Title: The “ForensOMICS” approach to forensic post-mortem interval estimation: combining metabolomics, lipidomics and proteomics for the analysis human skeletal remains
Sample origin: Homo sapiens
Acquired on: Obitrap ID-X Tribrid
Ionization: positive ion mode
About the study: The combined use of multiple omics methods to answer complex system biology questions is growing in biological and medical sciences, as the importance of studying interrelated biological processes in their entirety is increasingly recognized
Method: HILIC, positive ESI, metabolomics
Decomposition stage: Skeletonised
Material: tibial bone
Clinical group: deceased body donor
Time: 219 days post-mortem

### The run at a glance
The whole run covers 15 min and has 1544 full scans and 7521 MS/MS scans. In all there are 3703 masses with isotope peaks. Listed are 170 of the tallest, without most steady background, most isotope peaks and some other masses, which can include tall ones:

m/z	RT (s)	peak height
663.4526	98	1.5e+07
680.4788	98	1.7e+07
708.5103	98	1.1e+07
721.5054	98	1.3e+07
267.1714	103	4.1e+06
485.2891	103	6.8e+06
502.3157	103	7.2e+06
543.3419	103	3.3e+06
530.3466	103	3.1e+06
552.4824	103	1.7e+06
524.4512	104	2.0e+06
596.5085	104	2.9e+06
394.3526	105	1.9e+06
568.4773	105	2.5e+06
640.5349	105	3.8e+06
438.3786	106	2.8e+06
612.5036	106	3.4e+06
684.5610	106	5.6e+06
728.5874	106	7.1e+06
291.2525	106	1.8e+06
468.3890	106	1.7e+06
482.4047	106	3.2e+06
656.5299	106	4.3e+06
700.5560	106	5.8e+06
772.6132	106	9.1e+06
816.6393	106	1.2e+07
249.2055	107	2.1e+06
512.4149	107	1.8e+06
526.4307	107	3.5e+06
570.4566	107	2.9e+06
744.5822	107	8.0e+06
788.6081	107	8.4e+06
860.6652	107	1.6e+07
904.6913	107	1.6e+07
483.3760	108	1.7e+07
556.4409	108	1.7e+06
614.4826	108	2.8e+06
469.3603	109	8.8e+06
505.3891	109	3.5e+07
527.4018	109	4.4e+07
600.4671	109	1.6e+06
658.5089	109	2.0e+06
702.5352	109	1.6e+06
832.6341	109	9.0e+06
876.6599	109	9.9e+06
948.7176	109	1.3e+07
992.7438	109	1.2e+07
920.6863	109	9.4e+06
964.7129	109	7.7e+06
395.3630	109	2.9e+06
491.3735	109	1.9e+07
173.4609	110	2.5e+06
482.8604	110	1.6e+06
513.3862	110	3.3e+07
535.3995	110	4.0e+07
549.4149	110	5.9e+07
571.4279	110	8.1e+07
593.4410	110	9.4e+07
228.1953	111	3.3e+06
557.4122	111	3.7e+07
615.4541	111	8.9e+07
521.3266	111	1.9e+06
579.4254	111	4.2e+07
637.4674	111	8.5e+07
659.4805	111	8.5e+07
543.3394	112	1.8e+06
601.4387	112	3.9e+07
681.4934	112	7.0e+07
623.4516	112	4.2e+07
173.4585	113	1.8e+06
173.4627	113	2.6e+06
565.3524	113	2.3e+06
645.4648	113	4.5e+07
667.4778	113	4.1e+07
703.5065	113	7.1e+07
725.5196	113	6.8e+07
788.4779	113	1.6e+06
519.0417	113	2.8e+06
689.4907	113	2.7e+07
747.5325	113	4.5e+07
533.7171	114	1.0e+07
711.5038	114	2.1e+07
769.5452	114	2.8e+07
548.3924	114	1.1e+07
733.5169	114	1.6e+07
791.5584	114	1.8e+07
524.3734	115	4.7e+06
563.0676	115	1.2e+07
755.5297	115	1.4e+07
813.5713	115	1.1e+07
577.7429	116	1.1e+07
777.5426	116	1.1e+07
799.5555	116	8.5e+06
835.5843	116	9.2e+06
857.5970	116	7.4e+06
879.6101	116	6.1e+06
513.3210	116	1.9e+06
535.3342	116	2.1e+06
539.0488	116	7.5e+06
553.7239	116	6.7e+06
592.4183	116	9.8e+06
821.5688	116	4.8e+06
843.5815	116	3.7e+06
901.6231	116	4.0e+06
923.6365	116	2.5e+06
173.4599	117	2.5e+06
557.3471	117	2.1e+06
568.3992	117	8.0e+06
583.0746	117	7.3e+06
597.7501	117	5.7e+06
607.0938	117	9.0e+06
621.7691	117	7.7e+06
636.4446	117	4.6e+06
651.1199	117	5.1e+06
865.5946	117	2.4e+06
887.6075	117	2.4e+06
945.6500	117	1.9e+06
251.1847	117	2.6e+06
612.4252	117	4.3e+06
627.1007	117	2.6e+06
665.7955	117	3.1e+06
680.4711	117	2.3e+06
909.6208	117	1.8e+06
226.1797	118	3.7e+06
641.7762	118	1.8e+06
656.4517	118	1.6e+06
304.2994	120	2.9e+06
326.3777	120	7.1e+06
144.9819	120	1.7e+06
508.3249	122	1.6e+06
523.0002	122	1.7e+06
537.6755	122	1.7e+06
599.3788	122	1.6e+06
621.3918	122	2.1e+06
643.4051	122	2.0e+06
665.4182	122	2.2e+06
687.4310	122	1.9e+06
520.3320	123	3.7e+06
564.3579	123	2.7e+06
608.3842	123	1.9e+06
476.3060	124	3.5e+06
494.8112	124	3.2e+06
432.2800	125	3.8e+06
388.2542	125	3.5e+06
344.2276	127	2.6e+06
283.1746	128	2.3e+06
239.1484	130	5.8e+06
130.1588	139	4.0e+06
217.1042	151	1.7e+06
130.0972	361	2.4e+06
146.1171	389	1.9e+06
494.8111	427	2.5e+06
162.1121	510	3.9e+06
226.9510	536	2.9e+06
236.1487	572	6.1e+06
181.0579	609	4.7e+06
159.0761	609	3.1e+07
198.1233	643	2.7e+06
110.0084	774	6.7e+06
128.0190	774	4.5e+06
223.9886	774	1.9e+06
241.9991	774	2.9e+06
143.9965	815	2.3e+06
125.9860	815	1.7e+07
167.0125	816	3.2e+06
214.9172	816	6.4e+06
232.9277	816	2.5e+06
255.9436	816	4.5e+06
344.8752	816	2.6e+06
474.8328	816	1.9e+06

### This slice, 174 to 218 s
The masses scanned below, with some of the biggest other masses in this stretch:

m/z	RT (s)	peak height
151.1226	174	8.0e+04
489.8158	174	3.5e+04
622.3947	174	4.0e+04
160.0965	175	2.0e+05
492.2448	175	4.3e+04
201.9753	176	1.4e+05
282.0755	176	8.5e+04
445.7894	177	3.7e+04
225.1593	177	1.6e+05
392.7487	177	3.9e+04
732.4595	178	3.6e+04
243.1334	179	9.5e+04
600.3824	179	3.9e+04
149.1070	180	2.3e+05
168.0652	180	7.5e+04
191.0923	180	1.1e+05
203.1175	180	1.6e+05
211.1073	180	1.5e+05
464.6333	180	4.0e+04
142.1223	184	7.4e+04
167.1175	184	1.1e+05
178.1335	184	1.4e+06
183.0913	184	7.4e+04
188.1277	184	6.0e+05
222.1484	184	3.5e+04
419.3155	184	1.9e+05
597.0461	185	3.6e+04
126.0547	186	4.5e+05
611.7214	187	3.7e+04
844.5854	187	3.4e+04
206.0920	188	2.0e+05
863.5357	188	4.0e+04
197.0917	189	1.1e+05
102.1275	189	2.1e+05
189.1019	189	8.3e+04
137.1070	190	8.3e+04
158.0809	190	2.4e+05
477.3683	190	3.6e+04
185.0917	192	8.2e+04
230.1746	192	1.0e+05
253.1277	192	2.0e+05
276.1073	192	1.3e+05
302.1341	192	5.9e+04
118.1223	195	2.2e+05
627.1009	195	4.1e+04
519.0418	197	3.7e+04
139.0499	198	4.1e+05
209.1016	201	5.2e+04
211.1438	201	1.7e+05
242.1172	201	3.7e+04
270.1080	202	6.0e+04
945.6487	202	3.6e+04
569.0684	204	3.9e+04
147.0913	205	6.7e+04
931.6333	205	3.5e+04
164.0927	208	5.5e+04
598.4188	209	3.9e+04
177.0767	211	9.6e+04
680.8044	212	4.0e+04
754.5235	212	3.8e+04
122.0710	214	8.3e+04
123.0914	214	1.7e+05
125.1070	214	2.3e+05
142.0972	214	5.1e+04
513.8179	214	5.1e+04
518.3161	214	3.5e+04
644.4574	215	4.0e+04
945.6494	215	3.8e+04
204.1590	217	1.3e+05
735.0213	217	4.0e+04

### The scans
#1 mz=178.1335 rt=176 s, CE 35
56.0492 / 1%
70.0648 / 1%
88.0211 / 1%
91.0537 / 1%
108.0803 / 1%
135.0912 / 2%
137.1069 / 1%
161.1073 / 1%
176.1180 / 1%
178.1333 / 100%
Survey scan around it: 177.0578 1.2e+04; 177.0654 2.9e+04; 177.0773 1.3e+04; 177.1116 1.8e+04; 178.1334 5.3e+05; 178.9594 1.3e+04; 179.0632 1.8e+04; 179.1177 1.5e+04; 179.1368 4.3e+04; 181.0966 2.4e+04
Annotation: Ion formula C10H16N3+; adduct and structure open. Confidence 1.00.
Peaks:
- m/z 56.0492 C3H6N+
- m/z 70.0648 C4H8N+
- m/z 91.0537 C7H7+ (C3H9N3 lost)
- m/z 108.0803 C7H10N+ (C3H6N2 lost)
- m/z 135.0912 C8H11N2+ (C2H5N lost)
- m/z 137.1069 C8H13N2+ (C2H3N lost)
- m/z 161.1073 C10H13N2+ (NH3 lost)
- m/z 178.1333 precursor

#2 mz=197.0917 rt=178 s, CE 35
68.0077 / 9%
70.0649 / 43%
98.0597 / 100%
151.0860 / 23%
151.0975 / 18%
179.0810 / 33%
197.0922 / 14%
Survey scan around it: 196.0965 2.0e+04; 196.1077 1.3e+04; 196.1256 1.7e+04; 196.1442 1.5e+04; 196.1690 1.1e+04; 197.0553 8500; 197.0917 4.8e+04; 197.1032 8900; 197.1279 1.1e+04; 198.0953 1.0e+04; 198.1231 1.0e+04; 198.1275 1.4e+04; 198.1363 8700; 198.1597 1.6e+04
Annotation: Ion formula C9H13N2O3+; adduct and structure open. Confidence 0.99.
Peaks:
- m/z 70.0649 C4H8N+
- m/z 98.0597 C5H8NO+ (C4H5NO2 lost)
- m/z 151.0860 C8H11N2O+ (CH2O2 lost)
- m/z 179.0810 C9H11N2O2+ (H2O lost)
- m/z 197.0922 precursor

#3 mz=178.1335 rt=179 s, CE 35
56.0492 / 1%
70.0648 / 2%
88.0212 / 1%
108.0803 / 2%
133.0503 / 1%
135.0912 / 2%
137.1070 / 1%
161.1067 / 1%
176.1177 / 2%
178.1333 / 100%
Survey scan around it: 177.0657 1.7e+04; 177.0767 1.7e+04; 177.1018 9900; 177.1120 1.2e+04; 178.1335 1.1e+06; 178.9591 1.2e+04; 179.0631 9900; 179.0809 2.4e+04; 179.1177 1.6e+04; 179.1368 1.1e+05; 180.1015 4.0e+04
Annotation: Ion formula C10H16N3+; adduct and structure open. Confidence 1.00.
Peaks:
- m/z 56.0492 C3H6N+
- m/z 70.0648 C4H8N+
- m/z 108.0803 C7H10N+ (C3H6N2 lost)
- m/z 135.0912 C8H11N2+ (C2H5N lost)
- m/z 137.1070 C8H13N2+ (C2H3N lost)
- m/z 161.1067 C10H13N2+ (NH3 lost)
- m/z 178.1333 precursor

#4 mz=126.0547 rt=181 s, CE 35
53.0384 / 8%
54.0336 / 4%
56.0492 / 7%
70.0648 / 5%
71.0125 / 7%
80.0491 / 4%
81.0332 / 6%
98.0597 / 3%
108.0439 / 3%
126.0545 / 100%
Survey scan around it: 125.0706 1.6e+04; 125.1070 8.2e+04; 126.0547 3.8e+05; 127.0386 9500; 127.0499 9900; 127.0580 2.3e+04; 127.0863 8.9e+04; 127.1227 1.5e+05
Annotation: Ion formula C6H8NO2+; adduct and structure open. Confidence 1.00.
Peaks:
- m/z 53.0384 C4H5+ (C2H3NO2 lost)
- m/z 54.0336 C3H4N+ (C3H4O2 lost)
- m/z 56.0492 C3H6N+ (C3H2O2 lost)
- m/z 70.0648 C4H8N+ (C2O2 lost)
- m/z 71.0125 C3H3O2+ (C3H5N lost)
- m/z 80.0491 C5H6N+ (CH2O2 lost)
- m/z 81.0332 C5H5O+ (CH3NO lost)
- m/z 98.0597 C5H8NO+ (CO lost)
- m/z 108.0439 C6H6NO+ (H2O lost)
- m/z 126.0545 precursor

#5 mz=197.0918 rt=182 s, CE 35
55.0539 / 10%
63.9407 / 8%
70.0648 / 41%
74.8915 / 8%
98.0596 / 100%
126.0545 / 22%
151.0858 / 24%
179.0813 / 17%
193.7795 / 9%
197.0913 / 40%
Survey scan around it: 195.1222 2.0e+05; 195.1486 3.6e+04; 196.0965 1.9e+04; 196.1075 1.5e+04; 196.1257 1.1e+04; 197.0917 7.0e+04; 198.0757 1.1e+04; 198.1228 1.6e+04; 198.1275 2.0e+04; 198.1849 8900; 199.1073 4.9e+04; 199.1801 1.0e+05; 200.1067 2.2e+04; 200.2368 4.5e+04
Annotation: Ion formula C9H13N2O3+; adduct and structure open. Confidence 0.99.
Peaks:
- m/z 55.0539 C4H7+
- m/z 70.0648 C4H8N+
- m/z 98.0596 C5H8NO+ (C4H5NO2 lost)
- m/z 126.0545 C6H8NO2+ (C3H5NO lost)
- m/z 151.0858 C8H11N2O+ (CH2O2 lost)
- m/z 179.0813 C9H11N2O2+ (H2O lost)
- m/z 197.0913 precursor

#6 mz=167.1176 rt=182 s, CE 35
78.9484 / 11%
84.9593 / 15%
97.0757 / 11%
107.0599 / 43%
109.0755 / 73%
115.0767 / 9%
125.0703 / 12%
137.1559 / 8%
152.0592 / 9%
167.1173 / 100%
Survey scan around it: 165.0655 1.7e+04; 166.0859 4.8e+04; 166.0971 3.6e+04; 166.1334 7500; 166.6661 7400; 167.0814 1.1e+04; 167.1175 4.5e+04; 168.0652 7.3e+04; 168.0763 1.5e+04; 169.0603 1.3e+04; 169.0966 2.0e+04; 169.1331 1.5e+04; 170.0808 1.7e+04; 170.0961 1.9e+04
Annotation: Ion formula C9H15N2O+; adduct and structure open. Confidence 0.93.
Peaks:
- m/z 97.0757 C5H9N2+ (C4H6O lost)
- m/z 107.0599 C6H7N2+ (C3H8O lost)
- m/z 109.0755 C6H9N2+ (C3H6O lost)
- m/z 125.0703 C6H9N2O+ (C3H6 lost)
- m/z 167.1173 precursor

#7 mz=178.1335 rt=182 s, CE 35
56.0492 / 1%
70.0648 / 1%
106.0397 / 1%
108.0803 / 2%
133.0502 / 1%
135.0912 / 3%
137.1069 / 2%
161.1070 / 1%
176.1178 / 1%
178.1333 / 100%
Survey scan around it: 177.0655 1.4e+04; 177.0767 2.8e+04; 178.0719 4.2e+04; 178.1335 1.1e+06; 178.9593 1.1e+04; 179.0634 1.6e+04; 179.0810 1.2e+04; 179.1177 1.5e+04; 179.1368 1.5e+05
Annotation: Ion formula C10H16N3+; adduct and structure open. Confidence 1.00.
Peaks:
- m/z 56.0492 C3H6N+
- m/z 70.0648 C4H8N+
- m/z 106.0397 C5H4N3+ (C5H12 lost)
- m/z 108.0803 C7H10N+ (C3H6N2 lost)
- m/z 135.0912 C8H11N2+ (C2H5N lost)
- m/z 137.1069 C8H13N2+ (C2H3N lost)
- m/z 161.1070 C10H13N2+ (NH3 lost)
- m/z 178.1333 precursor

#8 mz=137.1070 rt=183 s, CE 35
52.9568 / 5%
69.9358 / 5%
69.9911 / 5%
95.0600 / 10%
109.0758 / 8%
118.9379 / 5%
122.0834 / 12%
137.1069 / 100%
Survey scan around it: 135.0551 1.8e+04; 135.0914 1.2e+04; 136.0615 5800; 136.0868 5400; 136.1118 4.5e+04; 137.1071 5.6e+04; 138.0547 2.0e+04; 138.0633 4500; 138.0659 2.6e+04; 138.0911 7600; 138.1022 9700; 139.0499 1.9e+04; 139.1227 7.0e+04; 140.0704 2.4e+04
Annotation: C8H13N2+; most likely C8H12N2 as [M+H]+. No structure assigned. Confidence 0.96.
Ranked candidates for C8H12N2 [M+H]+:
- 2-ethyl-3,5-dimethylpyrazine, CCc1ncc(C)nc1C, p=26%
- 3-Ethyl-2,5-dimethylpyrazine, CCc1nc(C)cnc1C, p=11%
- 2-Methyl-3-propylpyrazine, CCCc1nccnc1C, p=10%
- not listed, p=53%
Peaks:
- m/z 95.0600 C5H7N2+ (C3H6 lost)
- m/z 109.0758 C6H9N2+ (C2H4 lost)
- m/z 122.0834 C7H10N2+•
- m/z 137.1069 precursor

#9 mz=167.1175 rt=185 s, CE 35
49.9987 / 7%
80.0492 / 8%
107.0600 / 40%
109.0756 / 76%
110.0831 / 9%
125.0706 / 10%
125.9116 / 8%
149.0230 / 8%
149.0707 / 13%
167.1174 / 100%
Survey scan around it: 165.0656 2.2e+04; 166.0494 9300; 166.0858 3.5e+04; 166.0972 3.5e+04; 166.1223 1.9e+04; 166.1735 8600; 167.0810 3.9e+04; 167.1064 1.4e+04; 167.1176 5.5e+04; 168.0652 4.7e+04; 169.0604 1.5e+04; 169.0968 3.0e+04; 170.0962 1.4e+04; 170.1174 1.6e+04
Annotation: Ion formula C9H15N2O+; adduct and structure open. Confidence 0.99.
Peaks:
- m/z 80.0492 C5H6N+ (C4H9NO lost)
- m/z 107.0600 C6H7N2+ (C3H8O lost)
- m/z 109.0756 C6H9N2+ (C3H6O lost)
- m/z 125.0706 C6H9N2O+ (C3H6 lost)
- m/z 167.1174 precursor

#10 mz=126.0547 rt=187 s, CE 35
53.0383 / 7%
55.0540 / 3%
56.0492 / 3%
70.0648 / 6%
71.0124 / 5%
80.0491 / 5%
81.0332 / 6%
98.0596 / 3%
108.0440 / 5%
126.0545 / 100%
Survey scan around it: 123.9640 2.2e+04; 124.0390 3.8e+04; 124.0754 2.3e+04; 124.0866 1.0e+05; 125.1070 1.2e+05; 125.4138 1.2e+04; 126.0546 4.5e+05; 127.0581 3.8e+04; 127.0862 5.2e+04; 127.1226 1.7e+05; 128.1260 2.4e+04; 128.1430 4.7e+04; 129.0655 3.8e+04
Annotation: Ion formula C6H8NO2+; adduct and structure open. Confidence 1.00.
Peaks:
- m/z 53.0383 C4H5+ (C2H3NO2 lost)
- m/z 55.0540 C4H7+ (C2HNO2 lost)
- m/z 56.0492 C3H6N+ (C3H2O2 lost)
- m/z 70.0648 C4H8N+ (C2O2 lost)
- m/z 71.0124 C3H3O2+ (C3H5N lost)
- m/z 80.0491 C5H6N+ (CH2O2 lost)
- m/z 81.0332 C5H5O+ (CH3NO lost)
- m/z 98.0596 C5H8NO+ (CO lost)
- m/z 108.0440 C6H6NO+ (H2O lost)
- m/z 126.0545 precursor

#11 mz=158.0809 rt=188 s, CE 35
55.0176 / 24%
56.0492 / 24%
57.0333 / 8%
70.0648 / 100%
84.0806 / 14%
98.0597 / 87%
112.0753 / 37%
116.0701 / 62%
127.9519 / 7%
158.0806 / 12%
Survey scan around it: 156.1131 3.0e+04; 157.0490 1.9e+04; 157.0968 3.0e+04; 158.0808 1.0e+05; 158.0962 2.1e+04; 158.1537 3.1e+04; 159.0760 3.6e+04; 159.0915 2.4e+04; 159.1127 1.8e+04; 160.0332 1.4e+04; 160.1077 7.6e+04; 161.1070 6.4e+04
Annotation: Ion formula C7H12NO3+; adduct and structure open. Confidence 1.00.
Peaks:
- m/z 55.0176 C3H3O+
- m/z 56.0492 C3H6N+
- m/z 57.0333 C3H5O+
- m/z 70.0648 C4H8N+ (C3H4O3 lost)
- m/z 84.0806 C5H10N+ (C2H2O3 lost)
- m/z 98.0597 C5H8NO+ (C2H4O2 lost)
- m/z 112.0753 C6H10NO+ (CH2O2 lost)
- m/z 116.0701 C5H10NO2+ (C2H2O lost)
- m/z 158.0806 precursor

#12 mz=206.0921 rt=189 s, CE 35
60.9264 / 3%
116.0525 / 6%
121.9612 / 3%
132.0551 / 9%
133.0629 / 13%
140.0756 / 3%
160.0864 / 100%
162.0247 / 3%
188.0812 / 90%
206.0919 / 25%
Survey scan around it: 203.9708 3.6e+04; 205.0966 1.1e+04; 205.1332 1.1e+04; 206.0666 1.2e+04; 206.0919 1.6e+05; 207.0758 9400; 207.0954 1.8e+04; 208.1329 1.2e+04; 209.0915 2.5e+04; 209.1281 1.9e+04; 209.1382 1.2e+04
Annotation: C10H12N3O2+; most likely C10H11N3O2 as [M+H]+. No structure assigned. Confidence 0.99.
Ranked candidates for C10H11N3O2 [M+H]+:
- 4-(1H-imidazo[4,5-b]pyridin-2-yl)butanoic acid, O=C(O)CCCc1nc2ncccc2[nH]1, p=46%
- not listed, p=54%
Peaks:
- m/z 132.0551 C7H6N3+ (C3H6O2 lost)
- m/z 133.0629 C7H7N3+•
- m/z 160.0864 C9H10N3+ (CH2O2 lost)
- m/z 188.0812 C10H10N3O+ (H2O lost)
- m/z 206.0919 precursor

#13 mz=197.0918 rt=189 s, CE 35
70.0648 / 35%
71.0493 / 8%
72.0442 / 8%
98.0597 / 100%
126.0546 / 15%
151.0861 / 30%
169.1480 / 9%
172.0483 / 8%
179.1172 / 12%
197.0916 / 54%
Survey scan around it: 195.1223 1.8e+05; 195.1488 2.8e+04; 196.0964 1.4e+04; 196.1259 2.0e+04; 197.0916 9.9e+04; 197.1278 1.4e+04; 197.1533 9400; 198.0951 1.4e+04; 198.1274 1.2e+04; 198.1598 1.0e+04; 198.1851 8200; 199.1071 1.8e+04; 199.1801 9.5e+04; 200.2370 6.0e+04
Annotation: Ion formula C9H13N2O3+; adduct and structure open. Confidence 0.99.
Peaks:
- m/z 70.0648 C4H8N+
- m/z 71.0493 C4H7O+
- m/z 72.0442 C3H6NO+
- m/z 98.0597 C5H8NO+ (C4H5NO2 lost)
- m/z 126.0546 C6H8NO2+ (C3H5NO lost)
- m/z 151.0861 C8H11N2O+ (CH2O2 lost)
- m/z 197.0916 precursor

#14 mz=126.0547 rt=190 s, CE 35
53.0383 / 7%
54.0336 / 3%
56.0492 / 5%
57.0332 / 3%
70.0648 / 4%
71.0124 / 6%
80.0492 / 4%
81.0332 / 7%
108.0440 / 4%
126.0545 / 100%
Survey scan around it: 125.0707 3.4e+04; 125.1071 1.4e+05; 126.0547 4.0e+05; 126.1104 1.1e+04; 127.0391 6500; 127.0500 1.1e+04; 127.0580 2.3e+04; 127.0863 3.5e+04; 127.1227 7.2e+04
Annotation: Ion formula C6H8NO2+; adduct and structure open. Confidence 1.00.
Peaks:
- m/z 53.0383 C4H5+ (C2H3NO2 lost)
- m/z 54.0336 C3H4N+ (C3H4O2 lost)
- m/z 56.0492 C3H6N+ (C3H2O2 lost)
- m/z 57.0332 C3H5O+ (C3H3NO lost)
- m/z 70.0648 C4H8N+ (C2O2 lost)
- m/z 71.0124 C3H3O2+ (C3H5N lost)
- m/z 80.0492 C5H6N+ (CH2O2 lost)
- m/z 81.0332 C5H5O+ (CH3NO lost)
- m/z 108.0440 C6H6NO+ (H2O lost)
- m/z 126.0545 precursor

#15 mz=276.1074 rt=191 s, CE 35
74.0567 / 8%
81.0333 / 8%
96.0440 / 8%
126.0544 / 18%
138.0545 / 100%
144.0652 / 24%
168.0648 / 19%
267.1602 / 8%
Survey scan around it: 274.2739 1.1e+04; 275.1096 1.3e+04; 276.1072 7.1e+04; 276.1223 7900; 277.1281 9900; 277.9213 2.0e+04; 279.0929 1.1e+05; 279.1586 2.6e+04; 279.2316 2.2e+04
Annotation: Ion formula C11H18NO7+; adduct and structure open. Confidence 1.00. Class: Organooxygen compounds.
Peaks:
- m/z 81.0333 C5H5O+
- m/z 96.0440 C5H6NO+
- m/z 126.0544 C6H8NO2+
- m/z 138.0545 C7H8NO2+
- m/z 144.0652 C6H10NO3+
- m/z 168.0648 C8H10NO3+

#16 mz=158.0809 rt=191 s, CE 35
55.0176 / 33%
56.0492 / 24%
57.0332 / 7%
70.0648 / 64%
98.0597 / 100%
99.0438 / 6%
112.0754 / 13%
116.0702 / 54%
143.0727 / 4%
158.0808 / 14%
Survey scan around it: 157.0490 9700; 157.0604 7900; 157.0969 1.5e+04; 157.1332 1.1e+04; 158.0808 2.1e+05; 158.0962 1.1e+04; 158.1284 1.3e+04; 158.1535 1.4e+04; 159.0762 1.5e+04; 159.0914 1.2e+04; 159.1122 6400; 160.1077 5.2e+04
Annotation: Ion formula C7H12NO3+; adduct and structure open. Confidence 1.00.
Peaks:
- m/z 55.0176 C3H3O+
- m/z 56.0492 C3H6N+
- m/z 57.0332 C3H5O+
- m/z 70.0648 C4H8N+ (C3H4O3 lost)
- m/z 98.0597 C5H8NO+ (C2H4O2 lost)
- m/z 99.0438 C5H7O2+ (C2H5NO lost)
- m/z 112.0754 C6H10NO+ (CH2O2 lost)
- m/z 116.0702 C5H10NO2+ (C2H2O lost)
- m/z 158.0808 precursor

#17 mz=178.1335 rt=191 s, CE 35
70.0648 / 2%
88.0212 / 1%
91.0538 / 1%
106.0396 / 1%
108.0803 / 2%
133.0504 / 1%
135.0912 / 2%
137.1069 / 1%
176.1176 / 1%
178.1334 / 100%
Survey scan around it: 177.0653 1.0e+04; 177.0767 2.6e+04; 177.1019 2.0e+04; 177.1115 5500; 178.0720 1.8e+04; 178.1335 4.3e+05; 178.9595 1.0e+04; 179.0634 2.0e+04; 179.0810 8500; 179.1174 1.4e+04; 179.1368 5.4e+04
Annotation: Ion formula C10H16N3+; adduct and structure open. Confidence 1.00.
Peaks:
- m/z 70.0648 C4H8N+
- m/z 91.0538 C7H7+ (C3H9N3 lost)
- m/z 106.0396 C5H4N3+ (C5H12 lost)
- m/z 108.0803 C7H10N+ (C3H6N2 lost)
- m/z 135.0912 C8H11N2+ (C2H5N lost)
- m/z 137.1069 C8H13N2+ (C2H3N lost)
- m/z 178.1334 precursor

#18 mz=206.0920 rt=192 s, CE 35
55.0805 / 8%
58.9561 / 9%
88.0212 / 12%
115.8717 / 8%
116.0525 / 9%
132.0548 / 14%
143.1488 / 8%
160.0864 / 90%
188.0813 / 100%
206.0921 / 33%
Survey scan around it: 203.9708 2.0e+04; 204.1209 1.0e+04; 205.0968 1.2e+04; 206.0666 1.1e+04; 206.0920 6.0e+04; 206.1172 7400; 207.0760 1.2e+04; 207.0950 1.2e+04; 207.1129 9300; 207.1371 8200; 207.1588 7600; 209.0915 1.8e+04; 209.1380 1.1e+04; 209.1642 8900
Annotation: C10H12N3O2+; most likely C10H11N3O2 as [M+H]+. No structure assigned. Confidence 0.97.
Ranked candidates for C10H11N3O2 [M+H]+:
- 4-(1H-imidazo[4,5-b]pyridin-2-yl)butanoic acid, O=C(O)CCCc1nc2ncccc2[nH]1, p=46%
- not listed, p=54%
Peaks:
- m/z 132.0548 C7H6N3+ (C3H6O2 lost)
- m/z 160.0864 C9H10N3+ (CH2O2 lost)
- m/z 188.0813 C10H10N3O+ (H2O lost)
- m/z 206.0921 precursor

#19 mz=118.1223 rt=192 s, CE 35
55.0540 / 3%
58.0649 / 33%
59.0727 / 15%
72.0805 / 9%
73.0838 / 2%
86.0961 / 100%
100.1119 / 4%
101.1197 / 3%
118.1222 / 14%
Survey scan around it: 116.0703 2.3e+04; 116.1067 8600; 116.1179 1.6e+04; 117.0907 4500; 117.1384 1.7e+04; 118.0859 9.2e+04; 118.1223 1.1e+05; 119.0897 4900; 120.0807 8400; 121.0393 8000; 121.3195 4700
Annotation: Ion formula C6H16NO+; adduct and structure open. Confidence 1.00.
Peaks:
- m/z 58.0649 C3H8N+ (C3H8O lost)
- m/z 72.0805 C4H10N+ (C2H6O lost)
- m/z 86.0961 C5H12N+ (CH4O lost)
- m/z 118.1222 precursor

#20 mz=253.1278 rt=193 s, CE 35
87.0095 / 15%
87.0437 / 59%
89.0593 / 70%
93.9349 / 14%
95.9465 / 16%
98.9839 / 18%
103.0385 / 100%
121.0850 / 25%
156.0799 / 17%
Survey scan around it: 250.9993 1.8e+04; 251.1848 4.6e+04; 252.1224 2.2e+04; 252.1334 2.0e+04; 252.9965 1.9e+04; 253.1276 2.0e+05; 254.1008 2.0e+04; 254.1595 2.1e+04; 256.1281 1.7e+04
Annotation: C10H21O7+; most likely C10H20O7 as [M+H]+. No structure assigned. Confidence 0.95.
Ranked candidates for C10H20O7 [M+H]+:
- O=C(CO)OCCOCCOCCOCCO, p=15%
- not listed, p=85%
Peaks:
- m/z 87.0437 C4H7O2+
- m/z 89.0593 C4H9O2+
- m/z 103.0385 C4H7O3+
- m/z 121.0850 C5H13O3+

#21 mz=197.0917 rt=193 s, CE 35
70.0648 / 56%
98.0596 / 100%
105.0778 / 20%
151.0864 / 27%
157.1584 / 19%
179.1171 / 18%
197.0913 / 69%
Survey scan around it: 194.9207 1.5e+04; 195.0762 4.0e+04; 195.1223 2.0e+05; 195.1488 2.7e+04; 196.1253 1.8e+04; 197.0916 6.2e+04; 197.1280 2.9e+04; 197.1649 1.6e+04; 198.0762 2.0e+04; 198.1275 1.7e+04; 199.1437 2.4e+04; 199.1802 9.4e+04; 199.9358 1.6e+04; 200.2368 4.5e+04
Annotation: Ion formula C9H13N2O3+; adduct and structure open. Confidence 0.99.
Peaks:
- m/z 70.0648 C4H8N+
- m/z 98.0596 C5H8NO+ (C4H5NO2 lost)
- m/z 151.0864 C8H11N2O+ (CH2O2 lost)
- m/z 197.0913 precursor

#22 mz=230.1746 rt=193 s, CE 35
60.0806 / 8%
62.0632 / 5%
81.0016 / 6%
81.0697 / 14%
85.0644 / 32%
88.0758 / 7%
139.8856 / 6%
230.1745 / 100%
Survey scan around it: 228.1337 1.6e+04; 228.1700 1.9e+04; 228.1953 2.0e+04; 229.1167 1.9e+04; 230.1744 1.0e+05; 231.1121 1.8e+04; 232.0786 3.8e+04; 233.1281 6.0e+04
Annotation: Ion formula C12H24NO3+; adduct and structure open. Confidence 1.00.
Peaks:
- m/z 60.0806 C3H10N+
- m/z 81.0697 C6H9+
- m/z 85.0644 C5H9O+
- m/z 88.0758 C4H10NO+
- m/z 230.1745 precursor

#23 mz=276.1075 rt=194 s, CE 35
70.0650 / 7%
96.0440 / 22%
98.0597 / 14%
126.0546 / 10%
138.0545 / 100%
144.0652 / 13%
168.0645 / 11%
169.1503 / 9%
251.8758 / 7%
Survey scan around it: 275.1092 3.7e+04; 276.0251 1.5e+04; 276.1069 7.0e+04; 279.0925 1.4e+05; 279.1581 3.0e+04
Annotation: Best ion formula, uncertain: C11H18NO7+. Confidence 0.72.
Peaks:
- m/z 70.0650 C4H8N+
- m/z 96.0440 C5H6NO+
- m/z 98.0597 C5H8NO+
- m/z 126.0546 C6H8NO2+
- m/z 138.0545 C7H8NO2+
- m/z 144.0652 C6H10NO3+
- m/z 168.0645 C8H10NO3+

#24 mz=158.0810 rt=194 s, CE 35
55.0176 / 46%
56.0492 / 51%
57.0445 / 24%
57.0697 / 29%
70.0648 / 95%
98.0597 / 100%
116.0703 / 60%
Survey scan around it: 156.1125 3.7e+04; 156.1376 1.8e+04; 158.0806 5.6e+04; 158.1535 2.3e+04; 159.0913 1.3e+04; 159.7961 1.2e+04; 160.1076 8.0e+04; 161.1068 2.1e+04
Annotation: Ion formula C7H12NO3+; adduct and structure open. Confidence 1.00.
Peaks:
- m/z 55.0176 C3H3O+
- m/z 56.0492 C3H6N+
- m/z 57.0697 C4H9+
- m/z 70.0648 C4H8N+ (C3H4O3 lost)
- m/z 98.0597 C5H8NO+ (C2H4O2 lost)
- m/z 116.0703 C5H10NO2+ (C2H2O lost)

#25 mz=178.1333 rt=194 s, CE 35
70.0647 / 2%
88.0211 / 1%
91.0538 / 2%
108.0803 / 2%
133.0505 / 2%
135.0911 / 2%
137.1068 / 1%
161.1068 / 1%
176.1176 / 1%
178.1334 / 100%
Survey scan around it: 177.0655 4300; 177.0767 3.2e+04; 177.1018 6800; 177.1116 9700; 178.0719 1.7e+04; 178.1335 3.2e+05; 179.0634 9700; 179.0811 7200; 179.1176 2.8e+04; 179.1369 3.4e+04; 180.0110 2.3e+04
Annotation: Ion formula C10H16N3+; adduct and structure open. Confidence 0.91.
Peaks:
- m/z 70.0647 C4H8N+
- m/z 91.0538 C7H7+ (C3H9N3 lost)
- m/z 108.0803 C7H10N+ (C3H6N2 lost)
- m/z 135.0911 C8H11N2+ (C2H5N lost)
- m/z 137.1068 C8H13N2+ (C2H3N lost)
- m/z 161.1068 C10H13N2+ (NH3 lost)
- m/z 178.1334 precursor

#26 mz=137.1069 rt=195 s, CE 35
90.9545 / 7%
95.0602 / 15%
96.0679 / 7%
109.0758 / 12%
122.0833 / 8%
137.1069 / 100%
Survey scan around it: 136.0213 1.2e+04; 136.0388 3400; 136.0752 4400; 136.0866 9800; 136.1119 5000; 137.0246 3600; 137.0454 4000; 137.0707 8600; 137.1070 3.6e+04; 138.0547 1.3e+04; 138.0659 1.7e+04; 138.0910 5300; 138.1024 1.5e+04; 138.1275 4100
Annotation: C8H13N2+; most likely C8H12N2 as [M+H]+. No structure assigned. Confidence 0.86.
Ranked candidates for C8H12N2 [M+H]+:
- 2-Methyl-3-propylpyrazine, CCCc1nccnc1C, p=21%
- 3-Ethyl-2,5-dimethylpyrazine, CCc1nc(C)cnc1C, p=16%
- 2-ethyl-3,5-dimethylpyrazine, CCc1ncc(C)nc1C, p=10%
- not listed, p=53%
Peaks:
- m/z 95.0602 C5H7N2+ (C3H6 lost)
- m/z 109.0758 C6H9N2+ (C2H4 lost)
- m/z 122.0833 C7H10N2+•
- m/z 137.1069 precursor

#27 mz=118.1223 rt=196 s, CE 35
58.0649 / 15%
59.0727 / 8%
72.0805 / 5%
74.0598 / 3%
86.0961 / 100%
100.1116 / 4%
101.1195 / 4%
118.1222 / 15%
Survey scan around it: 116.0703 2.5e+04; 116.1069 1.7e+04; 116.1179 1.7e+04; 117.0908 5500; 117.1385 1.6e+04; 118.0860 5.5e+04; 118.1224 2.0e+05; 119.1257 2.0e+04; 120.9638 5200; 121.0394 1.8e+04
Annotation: Ion formula C6H16NO+; adduct and structure open. Confidence 1.00.
Peaks:
- m/z 58.0649 C3H8N+ (C3H8O lost)
- m/z 72.0805 C4H10N+ (C2H6O lost)
- m/z 86.0961 C5H12N+ (CH4O lost)
- m/z 118.1222 precursor

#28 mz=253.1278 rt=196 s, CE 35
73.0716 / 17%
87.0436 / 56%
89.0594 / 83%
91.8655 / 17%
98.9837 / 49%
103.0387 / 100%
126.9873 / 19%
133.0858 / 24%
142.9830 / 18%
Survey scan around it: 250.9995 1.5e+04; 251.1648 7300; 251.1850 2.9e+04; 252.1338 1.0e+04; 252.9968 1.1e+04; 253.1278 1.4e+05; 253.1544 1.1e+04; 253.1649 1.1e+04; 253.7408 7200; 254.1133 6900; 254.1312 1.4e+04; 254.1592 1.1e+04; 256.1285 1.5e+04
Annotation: C10H21O7+; most likely C10H20O7 as [M+H]+. No structure assigned. Confidence 0.96.
Ranked candidates for C10H20O7 [M+H]+:
- O=C(CO)OCCOCCOCCOCCO, p=15%
- not listed, p=85%
Peaks:
- m/z 87.0436 C4H7O2+
- m/z 89.0594 C4H9O2+
- m/z 103.0387 C4H7O3+
- m/z 133.0858 C6H13O3+

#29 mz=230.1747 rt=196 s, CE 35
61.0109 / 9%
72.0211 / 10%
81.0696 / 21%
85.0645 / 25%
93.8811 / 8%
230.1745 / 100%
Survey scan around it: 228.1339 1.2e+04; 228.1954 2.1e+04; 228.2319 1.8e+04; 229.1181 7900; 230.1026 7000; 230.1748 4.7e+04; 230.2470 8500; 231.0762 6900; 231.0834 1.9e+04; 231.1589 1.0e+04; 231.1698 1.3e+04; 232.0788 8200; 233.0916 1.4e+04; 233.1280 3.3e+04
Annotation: Ion formula C12H24NO3+; adduct and structure open. Confidence 0.98.
Peaks:
- m/z 81.0696 C6H9+
- m/z 85.0645 C5H9O+
- m/z 230.1745 precursor

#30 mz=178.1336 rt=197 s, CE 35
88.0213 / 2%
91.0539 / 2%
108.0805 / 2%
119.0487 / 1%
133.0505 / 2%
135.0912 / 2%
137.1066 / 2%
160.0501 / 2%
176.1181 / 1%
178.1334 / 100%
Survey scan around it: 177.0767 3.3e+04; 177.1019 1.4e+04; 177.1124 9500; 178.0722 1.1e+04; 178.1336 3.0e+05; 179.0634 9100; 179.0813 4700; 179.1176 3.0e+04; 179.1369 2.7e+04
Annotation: Ion formula C10H16N3+; adduct and structure open. Confidence 0.91.
Peaks:
- m/z 91.0539 C7H7+ (C3H9N3 lost)
- m/z 108.0805 C7H10N+ (C3H6N2 lost)
- m/z 135.0912 C8H11N2+ (C2H5N lost)
- m/z 137.1066 C8H13N2+ (C2H3N lost)
- m/z 178.1334 precursor

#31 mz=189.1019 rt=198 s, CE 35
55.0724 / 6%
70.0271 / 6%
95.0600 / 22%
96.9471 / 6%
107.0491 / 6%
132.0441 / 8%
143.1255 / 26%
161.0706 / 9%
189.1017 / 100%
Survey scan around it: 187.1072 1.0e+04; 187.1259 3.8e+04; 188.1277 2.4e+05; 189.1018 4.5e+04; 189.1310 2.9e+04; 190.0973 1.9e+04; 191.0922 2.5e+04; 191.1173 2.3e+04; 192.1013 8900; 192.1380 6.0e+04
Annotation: C11H13N2O+; most likely C11H12N2O as [M+H]+. No structure assigned. This scan alone may not settle the call. Confidence 0.76.
Ranked candidates for C11H12N2O [M+H]+:
- Antipyrine, Cc1cc(=O)n(-c2ccccc2)n1C, p=28%
- not listed, p=72%
Peaks:
- m/z 95.0600 C5H7N2+ (C6H6O lost)
- m/z 107.0491 C7H7O+ (C4H6N2 lost)
- m/z 132.0441 C8H6NO+ (C3H7N lost)
- m/z 161.0706 C9H9N2O+ (C2H4 lost)
- m/z 189.1017 precursor

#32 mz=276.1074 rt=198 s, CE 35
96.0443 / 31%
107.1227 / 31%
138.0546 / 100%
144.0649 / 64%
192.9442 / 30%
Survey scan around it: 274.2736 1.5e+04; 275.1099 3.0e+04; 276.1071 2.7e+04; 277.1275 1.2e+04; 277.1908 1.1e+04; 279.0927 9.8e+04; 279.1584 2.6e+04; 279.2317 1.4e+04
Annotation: Tentatively N-Acetylmuramic Acid, CC(=O)NC1C(O)OC(CO)C(O)C1OC(C)C(=O)O (C11H19NO8, [M+H-H2O]+). Confidence 0.70. Class: Organooxygen compounds.
Ranked candidates:
- N-Acetylmuramic Acid, CC(=O)NC1C(O)OC(CO)C(O)C1OC(C)C(=O)O as [M+H-H2O]+, p=79%
- C=CC(=O)N(C(C)=O)C1C(O)OC(CO)C(O)C1O as [M+H]+, p=6%
- 2-Acetamido-4-O-(1-carboxyethyl)-2-deoxyglucose, CC(=O)NC1C(O)OC(CO)C(OC(C)C(=O)O)C1O as [M+H-H2O]+, p=4%
- not listed, p=11%
Peaks:
- m/z 96.0443 C5H6NO+
- m/z 138.0546 C7H8NO2+
- m/z 144.0649 C6H10NO3+

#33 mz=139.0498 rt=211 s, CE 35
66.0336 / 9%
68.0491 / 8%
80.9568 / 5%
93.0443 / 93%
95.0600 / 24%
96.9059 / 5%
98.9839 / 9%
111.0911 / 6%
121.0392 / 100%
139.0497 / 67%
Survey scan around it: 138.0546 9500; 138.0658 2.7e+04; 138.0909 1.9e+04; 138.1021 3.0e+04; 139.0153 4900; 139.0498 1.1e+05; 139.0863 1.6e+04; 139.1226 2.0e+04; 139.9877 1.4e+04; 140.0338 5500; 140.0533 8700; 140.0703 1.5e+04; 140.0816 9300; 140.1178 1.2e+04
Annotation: Level 2: Urocanic acid | C6H6N2O2 | [M+H]+ | [nH]1cncc1C=CC(=O)O. Belongs to Organoheterocyclic compounds / Azoles.
Peaks:
- m/z 66.0336 C4H4N+ (C2H3NO2 lost)
- m/z 68.0491 C4H6N+ (C2HNO2 lost)
- m/z 93.0443 C5H5N2+ (CH2O2 lost)
- m/z 95.0600 C5H7N2+ (CO2 lost)
- m/z 121.0392 C6H5N2O+ (H2O lost)
- m/z 139.0497 precursor

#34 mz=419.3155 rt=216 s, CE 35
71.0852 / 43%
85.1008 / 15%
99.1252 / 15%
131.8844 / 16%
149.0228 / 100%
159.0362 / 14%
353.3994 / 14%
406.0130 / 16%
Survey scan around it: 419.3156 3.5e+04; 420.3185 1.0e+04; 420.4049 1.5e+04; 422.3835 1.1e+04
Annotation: [M+H]+ of C26H42O4; probably Diisononyl phthalate, CC(C)CCCCCCOC(=O)c1ccccc1C(=O)OCCCCCCC(C)C or a near isomer. Confidence 0.80. Class: Benzene and substituted derivatives.
Ranked candidates for C26H42O4 [M+H]+:
- Diisononyl phthalate, CC(C)CCCCCCOC(=O)c1ccccc1C(=O)OCCCCCCC(C)C, p=20%
- Bis(3,5,5-trimethylhexyl) phthalate, CC(CCOC(=O)c1ccccc1C(=O)OCCC(C)CC(C)(C)C)CC(C)(C)C, p=9%
- bis(2,4-dimethylheptyl) benzene-1,2-dicarboxylate, CCCC(C)CC(C)COC(=O)c1ccccc1C(=O)OCC(C)CC(C)CCC, p=5%
- Dinonyl phthalate, CCCCCCCCCOC(=O)c1ccccc1C(=O)OCCCCCCCCC, p=4%
- not listed, p=62%
Peaks:
- m/z 71.0852 C5H11+
- m/z 85.1008 C6H13+
- m/z 149.0228 C8H5O3+

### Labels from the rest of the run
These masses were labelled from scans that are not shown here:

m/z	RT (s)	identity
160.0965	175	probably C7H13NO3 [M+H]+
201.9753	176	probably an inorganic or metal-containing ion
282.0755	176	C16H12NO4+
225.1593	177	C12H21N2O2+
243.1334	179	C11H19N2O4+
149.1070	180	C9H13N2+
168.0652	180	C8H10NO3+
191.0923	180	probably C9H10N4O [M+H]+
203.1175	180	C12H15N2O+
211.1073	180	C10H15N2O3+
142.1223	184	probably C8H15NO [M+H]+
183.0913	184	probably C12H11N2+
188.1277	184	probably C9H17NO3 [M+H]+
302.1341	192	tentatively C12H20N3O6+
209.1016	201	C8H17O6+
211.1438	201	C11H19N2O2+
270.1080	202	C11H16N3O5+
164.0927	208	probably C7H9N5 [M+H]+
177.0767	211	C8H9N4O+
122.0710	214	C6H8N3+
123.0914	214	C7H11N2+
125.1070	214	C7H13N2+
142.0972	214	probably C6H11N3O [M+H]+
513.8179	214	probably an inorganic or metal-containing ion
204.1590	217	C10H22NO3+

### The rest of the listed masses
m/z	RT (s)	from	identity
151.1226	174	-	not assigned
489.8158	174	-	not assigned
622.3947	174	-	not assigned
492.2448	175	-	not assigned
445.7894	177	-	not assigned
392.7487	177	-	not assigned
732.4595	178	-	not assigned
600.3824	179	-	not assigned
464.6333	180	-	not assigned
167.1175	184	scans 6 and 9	C9H15N2O+
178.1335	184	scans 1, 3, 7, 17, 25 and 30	C10H16N3+
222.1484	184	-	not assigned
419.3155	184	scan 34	likely Diisononyl phthalate or an isomer, C26H42O4 [M+H]+, usually a lab contaminant
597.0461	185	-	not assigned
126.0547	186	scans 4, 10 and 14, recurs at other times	C6H8NO2+ (perhaps background, or a peak's tail)
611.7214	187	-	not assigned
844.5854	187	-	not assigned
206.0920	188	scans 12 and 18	probably C10H11N3O2 [M+H]+
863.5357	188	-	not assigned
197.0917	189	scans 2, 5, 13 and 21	C9H13N2O3+
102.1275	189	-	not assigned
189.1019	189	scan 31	probably C11H12N2O [M+H]+
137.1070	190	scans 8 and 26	probably C8H12N2 [M+H]+
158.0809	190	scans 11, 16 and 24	C7H12NO3+
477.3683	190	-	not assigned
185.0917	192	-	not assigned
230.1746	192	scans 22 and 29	C12H24NO3+
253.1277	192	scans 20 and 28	probably C10H20O7 [M+H]+
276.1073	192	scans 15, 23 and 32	tentatively N-Acetylmuramic Acid, C11H19NO8 [M+H-H2O]+
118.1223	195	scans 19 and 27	C6H16NO+
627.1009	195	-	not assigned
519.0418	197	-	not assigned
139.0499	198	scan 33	putatively Urocanic acid, C6H6N2O2 [M+H]+
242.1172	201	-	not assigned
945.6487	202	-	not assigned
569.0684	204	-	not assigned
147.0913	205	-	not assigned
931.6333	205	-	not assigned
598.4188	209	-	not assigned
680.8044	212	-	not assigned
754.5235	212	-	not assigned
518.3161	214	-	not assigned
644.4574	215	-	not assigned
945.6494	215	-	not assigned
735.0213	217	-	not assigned